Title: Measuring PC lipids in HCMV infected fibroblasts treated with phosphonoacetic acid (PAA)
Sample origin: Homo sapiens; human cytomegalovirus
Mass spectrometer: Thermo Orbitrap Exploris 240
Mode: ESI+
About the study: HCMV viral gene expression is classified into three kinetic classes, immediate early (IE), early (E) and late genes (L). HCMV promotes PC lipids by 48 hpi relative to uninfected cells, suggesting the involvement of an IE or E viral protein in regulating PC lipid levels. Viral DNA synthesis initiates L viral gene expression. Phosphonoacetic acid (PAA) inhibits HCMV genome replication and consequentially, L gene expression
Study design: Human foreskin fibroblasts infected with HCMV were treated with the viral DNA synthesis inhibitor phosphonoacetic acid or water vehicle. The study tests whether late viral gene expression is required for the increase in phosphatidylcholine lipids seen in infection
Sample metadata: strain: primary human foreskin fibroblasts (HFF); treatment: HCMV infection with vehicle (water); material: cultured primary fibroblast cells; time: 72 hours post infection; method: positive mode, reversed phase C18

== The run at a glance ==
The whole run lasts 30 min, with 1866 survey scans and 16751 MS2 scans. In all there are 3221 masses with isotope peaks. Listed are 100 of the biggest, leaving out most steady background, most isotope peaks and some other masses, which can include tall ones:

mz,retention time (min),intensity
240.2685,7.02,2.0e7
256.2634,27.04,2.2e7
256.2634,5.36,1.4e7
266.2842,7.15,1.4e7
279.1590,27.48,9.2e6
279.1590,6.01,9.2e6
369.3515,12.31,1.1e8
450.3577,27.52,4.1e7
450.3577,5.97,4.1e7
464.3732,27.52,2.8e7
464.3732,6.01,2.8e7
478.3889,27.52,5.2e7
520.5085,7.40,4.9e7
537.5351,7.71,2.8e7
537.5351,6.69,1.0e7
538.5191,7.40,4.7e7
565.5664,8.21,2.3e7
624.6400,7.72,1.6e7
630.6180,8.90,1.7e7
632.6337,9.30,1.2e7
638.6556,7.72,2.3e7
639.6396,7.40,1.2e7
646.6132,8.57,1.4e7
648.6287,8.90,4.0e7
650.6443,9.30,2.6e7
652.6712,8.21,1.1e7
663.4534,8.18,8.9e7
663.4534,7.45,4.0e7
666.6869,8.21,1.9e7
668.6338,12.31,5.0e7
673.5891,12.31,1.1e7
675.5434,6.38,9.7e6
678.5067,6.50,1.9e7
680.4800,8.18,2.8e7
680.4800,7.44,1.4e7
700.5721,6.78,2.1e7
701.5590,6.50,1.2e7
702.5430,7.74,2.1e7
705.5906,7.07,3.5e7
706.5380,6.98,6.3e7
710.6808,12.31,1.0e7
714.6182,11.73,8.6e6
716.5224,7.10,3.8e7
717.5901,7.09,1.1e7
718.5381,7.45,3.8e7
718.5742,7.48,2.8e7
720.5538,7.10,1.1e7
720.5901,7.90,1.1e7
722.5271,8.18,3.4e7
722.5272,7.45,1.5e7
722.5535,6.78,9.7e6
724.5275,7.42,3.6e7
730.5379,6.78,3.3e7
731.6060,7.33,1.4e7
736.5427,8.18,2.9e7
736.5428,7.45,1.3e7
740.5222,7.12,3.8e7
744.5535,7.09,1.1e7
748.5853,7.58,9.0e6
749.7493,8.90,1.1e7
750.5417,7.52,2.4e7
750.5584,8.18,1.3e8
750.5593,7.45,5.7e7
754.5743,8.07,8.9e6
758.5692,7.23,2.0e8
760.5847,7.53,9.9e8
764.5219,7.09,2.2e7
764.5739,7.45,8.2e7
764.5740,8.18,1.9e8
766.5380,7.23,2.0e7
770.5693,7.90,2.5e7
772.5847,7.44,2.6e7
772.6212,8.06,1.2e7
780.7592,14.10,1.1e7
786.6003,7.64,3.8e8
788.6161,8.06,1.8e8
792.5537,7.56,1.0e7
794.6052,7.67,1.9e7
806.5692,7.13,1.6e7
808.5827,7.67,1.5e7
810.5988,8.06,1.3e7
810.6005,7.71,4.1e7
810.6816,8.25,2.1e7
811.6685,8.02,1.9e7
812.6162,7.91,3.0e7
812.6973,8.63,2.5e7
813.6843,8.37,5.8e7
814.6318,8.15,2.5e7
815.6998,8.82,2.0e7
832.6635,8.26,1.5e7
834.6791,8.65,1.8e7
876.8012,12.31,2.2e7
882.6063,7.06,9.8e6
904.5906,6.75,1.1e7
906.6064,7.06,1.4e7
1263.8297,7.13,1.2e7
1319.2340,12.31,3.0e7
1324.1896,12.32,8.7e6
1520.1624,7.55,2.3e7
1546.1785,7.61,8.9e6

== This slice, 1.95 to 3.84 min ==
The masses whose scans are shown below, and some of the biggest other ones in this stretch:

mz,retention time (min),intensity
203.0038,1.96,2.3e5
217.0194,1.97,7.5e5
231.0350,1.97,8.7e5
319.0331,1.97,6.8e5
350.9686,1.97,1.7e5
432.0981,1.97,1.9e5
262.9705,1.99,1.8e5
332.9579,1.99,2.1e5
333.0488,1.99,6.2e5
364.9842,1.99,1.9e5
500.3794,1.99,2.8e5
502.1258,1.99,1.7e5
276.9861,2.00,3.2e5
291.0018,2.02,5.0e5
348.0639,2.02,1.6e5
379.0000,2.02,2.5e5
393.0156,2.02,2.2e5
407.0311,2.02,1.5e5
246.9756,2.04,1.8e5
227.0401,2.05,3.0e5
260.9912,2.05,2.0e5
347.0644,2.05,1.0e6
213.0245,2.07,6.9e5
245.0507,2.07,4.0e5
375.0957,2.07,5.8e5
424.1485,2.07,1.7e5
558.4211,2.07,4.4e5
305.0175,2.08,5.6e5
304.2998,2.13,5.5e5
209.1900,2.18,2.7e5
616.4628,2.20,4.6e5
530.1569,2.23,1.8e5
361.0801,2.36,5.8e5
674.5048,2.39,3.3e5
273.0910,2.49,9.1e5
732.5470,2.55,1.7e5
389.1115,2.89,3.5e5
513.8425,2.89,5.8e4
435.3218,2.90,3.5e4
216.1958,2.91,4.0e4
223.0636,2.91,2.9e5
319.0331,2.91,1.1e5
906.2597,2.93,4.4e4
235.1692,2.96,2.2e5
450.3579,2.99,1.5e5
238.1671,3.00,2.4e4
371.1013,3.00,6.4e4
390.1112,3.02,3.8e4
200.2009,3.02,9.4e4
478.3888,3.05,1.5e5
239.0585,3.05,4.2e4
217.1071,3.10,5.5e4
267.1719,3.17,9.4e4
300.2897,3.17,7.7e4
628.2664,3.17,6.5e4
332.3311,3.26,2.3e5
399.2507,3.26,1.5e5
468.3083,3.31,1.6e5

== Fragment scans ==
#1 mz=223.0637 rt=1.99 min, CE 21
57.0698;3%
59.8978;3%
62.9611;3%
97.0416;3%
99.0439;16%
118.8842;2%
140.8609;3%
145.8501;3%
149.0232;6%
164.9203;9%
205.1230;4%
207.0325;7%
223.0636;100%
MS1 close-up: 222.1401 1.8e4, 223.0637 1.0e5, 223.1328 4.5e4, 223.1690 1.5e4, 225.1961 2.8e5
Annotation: No confident match or formula.

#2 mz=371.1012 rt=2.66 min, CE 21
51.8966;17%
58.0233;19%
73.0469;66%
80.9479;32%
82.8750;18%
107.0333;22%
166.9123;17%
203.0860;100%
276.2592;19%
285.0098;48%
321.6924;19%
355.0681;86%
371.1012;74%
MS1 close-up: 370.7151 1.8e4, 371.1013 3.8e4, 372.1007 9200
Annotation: Reads as siloxane background ion. Confidence 0.95.

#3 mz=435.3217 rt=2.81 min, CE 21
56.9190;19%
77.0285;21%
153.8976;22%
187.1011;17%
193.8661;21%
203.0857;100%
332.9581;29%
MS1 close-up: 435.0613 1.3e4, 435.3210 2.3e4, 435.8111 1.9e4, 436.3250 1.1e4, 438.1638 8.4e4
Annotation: Tentative formulas, best first: C25H43N2O4+, score 0.18. The spectrum may be mixed.

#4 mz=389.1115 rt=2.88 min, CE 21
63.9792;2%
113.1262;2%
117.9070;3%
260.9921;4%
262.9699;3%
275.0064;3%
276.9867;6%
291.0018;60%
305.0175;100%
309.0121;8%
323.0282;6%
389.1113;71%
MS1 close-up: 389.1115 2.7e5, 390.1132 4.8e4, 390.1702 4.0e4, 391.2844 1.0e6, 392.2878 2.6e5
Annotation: Reads as metal adduct ion. Confidence 0.75.

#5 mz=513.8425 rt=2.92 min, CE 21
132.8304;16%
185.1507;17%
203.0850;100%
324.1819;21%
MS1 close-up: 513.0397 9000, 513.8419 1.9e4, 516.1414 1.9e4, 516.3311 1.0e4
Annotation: Reads as inorganic or metal-containing ion. This scan alone may not settle the call. Confidence 0.78.

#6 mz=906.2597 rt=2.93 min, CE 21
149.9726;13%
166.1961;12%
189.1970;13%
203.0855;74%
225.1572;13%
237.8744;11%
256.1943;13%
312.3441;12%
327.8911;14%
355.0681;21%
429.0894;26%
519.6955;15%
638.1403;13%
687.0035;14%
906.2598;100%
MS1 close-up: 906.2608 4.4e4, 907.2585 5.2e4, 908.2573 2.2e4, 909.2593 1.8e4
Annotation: Reads as siloxane background ion. This scan alone may not settle the call. Confidence 0.93.

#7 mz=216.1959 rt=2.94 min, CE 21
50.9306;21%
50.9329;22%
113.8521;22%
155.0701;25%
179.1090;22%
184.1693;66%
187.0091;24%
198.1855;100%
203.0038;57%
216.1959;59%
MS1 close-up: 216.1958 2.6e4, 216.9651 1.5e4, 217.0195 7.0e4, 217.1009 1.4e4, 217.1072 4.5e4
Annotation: Ion formula C12H26NO2+; adduct and structure open. This scan alone may not settle the call.

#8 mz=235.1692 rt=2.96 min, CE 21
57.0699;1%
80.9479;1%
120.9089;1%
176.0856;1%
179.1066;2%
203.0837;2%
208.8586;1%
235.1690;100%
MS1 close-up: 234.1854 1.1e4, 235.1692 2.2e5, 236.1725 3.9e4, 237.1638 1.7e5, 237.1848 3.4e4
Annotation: Best ion formula, uncertain: C15H23O2+.

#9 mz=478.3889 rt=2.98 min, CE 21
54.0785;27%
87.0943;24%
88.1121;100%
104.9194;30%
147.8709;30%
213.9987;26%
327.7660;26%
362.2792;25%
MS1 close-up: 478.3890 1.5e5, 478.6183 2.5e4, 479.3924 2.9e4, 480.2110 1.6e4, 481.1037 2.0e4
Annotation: Best ion formula, uncertain: C29H52NO4+. Much of the strong signal is not assigned to this ion.

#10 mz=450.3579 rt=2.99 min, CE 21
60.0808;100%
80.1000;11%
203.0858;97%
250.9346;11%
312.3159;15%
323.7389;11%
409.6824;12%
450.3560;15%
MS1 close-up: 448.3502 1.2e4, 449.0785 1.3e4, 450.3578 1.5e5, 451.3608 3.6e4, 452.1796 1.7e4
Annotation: Best ion formula, uncertain: C27H48NO4+. This scan alone may not settle the call.

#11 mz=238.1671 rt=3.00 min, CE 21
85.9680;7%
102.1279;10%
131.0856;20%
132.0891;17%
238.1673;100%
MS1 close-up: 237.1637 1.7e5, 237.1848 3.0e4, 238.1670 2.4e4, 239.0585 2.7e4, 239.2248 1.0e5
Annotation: Ion formula C18H21+; adduct and structure open. The selected precursor is its M+1 isotope peak.

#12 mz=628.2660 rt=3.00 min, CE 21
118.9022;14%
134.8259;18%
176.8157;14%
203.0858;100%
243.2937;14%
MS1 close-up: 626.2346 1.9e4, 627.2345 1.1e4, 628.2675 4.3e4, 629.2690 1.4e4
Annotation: Tentative formulas, best first: C22H46NO19+, score 0.11.

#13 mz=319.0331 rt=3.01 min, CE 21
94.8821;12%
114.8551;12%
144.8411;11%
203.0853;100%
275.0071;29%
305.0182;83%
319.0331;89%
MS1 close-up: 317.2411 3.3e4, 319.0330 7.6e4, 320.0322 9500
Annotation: Tentative formulas, best first: C12H16ClN2O2S2+, score 0.14.

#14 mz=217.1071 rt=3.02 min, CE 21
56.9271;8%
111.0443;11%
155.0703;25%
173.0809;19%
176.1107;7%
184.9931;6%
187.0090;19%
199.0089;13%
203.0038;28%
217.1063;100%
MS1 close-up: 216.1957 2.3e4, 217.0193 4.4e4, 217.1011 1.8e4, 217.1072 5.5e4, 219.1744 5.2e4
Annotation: Best ion formula, uncertain: C10H17O5+. This spectrum alone may not be enough to confirm it. The spectrum may be mixed.

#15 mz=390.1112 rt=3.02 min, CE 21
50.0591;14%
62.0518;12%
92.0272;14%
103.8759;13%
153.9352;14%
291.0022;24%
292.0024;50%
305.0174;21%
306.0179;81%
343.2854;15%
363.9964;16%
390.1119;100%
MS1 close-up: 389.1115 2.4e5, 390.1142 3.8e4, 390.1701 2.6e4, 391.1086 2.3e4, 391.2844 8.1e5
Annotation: Tentative formulas, best first: C18H20N3O5S+, score 0.12.

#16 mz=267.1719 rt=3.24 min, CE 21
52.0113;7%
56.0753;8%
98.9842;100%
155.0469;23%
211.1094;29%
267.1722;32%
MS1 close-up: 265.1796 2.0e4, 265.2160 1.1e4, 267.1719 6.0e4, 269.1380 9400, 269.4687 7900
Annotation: Best structure, with high confidence: Tributyl phosphate, CCCCOP(=O)(OCCCC)OCCCC (C12H27O4P, [M+H]+). Confidence 0.91. Likely class: Organic phosphoric acids and derivatives.
Candidates for C12H27O4P [M+H]+, with the chance of each: Tributyl phosphate, CCCCOP(=O)(OCCCC)OCCCC (0.91); not listed (0.09)

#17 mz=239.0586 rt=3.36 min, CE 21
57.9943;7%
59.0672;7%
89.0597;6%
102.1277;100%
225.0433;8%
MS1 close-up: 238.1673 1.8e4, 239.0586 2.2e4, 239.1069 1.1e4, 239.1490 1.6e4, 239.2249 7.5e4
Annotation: No annotation. The spectrum may be mixed.

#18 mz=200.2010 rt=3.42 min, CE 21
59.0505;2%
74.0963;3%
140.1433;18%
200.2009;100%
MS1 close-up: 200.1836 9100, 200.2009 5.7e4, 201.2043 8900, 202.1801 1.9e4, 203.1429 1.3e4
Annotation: Ion formula C12H26NO+; adduct and structure open. Confidence 0.98.

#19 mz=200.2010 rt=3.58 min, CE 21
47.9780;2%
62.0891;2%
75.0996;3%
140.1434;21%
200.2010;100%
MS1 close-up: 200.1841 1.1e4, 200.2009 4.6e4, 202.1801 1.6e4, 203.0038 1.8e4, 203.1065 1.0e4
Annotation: Ion C12H26NO+, likely [M+H]+ of C12H25NO; structure open. Confidence 0.78.

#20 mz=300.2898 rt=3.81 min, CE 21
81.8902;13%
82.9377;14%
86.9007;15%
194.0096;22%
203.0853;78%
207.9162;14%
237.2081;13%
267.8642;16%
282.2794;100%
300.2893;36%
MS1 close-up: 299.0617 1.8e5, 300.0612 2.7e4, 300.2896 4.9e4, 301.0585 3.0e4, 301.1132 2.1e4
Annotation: Ion C18H38NO2+, likely [M+H]+ of C18H37NO2; structure open. Much of the strong signal is not assigned to this ion.

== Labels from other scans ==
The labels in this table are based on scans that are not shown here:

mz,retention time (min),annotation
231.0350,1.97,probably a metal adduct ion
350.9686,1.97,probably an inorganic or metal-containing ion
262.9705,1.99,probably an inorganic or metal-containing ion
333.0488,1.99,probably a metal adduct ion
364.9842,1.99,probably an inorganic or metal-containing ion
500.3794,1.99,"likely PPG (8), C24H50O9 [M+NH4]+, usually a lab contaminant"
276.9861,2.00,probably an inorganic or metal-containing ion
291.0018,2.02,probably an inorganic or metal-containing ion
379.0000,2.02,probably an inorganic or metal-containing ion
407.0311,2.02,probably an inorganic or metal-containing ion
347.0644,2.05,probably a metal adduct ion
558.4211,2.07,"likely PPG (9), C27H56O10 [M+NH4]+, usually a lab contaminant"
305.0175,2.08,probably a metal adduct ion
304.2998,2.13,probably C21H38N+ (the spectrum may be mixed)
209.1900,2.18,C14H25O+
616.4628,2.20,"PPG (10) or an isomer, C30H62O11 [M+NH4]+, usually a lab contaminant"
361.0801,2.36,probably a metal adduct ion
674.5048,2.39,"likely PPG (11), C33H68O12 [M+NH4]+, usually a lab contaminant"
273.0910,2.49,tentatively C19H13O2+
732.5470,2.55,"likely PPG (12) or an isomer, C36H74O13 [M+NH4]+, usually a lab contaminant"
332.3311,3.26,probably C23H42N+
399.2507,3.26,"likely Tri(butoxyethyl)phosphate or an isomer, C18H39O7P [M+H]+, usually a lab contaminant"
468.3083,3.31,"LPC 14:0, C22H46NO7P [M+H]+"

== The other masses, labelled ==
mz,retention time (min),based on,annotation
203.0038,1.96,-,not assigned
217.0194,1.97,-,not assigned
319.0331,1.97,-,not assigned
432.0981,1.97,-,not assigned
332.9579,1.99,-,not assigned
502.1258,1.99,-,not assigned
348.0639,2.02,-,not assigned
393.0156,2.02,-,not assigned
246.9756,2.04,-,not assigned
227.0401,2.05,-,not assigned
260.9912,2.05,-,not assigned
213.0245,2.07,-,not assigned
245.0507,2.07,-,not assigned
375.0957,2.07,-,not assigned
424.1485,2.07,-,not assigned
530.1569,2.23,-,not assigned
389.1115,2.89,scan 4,probably a metal adduct ion
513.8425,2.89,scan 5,probably an inorganic or metal-containing ion
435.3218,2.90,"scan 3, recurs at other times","not assigned (perhaps background, or a peak's tail)"
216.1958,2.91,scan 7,probably C12H26NO2+
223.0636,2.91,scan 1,not assigned
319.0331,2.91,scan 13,not assigned
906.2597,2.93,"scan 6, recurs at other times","probably a siloxane background ion (perhaps background, or a peak's tail)"
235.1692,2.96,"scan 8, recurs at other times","tentatively C15H23O2+ (perhaps background, or a peak's tail)"
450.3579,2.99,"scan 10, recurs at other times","tentatively C27H48NO4+ (perhaps background, or a peak's tail)"
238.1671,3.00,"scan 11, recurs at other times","perhaps an isotope peak of C18H21+ (perhaps background, or a peak's tail)"
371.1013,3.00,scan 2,probably a siloxane background ion
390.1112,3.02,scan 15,not assigned
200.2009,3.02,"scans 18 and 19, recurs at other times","probably C12H25NO [M+H]+ (perhaps background, or a peak's tail)"
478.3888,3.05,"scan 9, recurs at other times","tentatively C29H52NO4+ (the spectrum may be mixed) (perhaps background, or a peak's tail)"
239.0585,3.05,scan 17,not assigned
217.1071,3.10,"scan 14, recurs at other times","tentatively C10H17O5+ (the spectrum may be mixed) (perhaps background, or a peak's tail)"
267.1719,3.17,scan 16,"Tributyl phosphate, C12H27O4P [M+H]+, usually a lab contaminant"
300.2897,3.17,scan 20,probably C18H37NO2 [M+H]+ (the spectrum may be mixed)
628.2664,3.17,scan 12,not assigned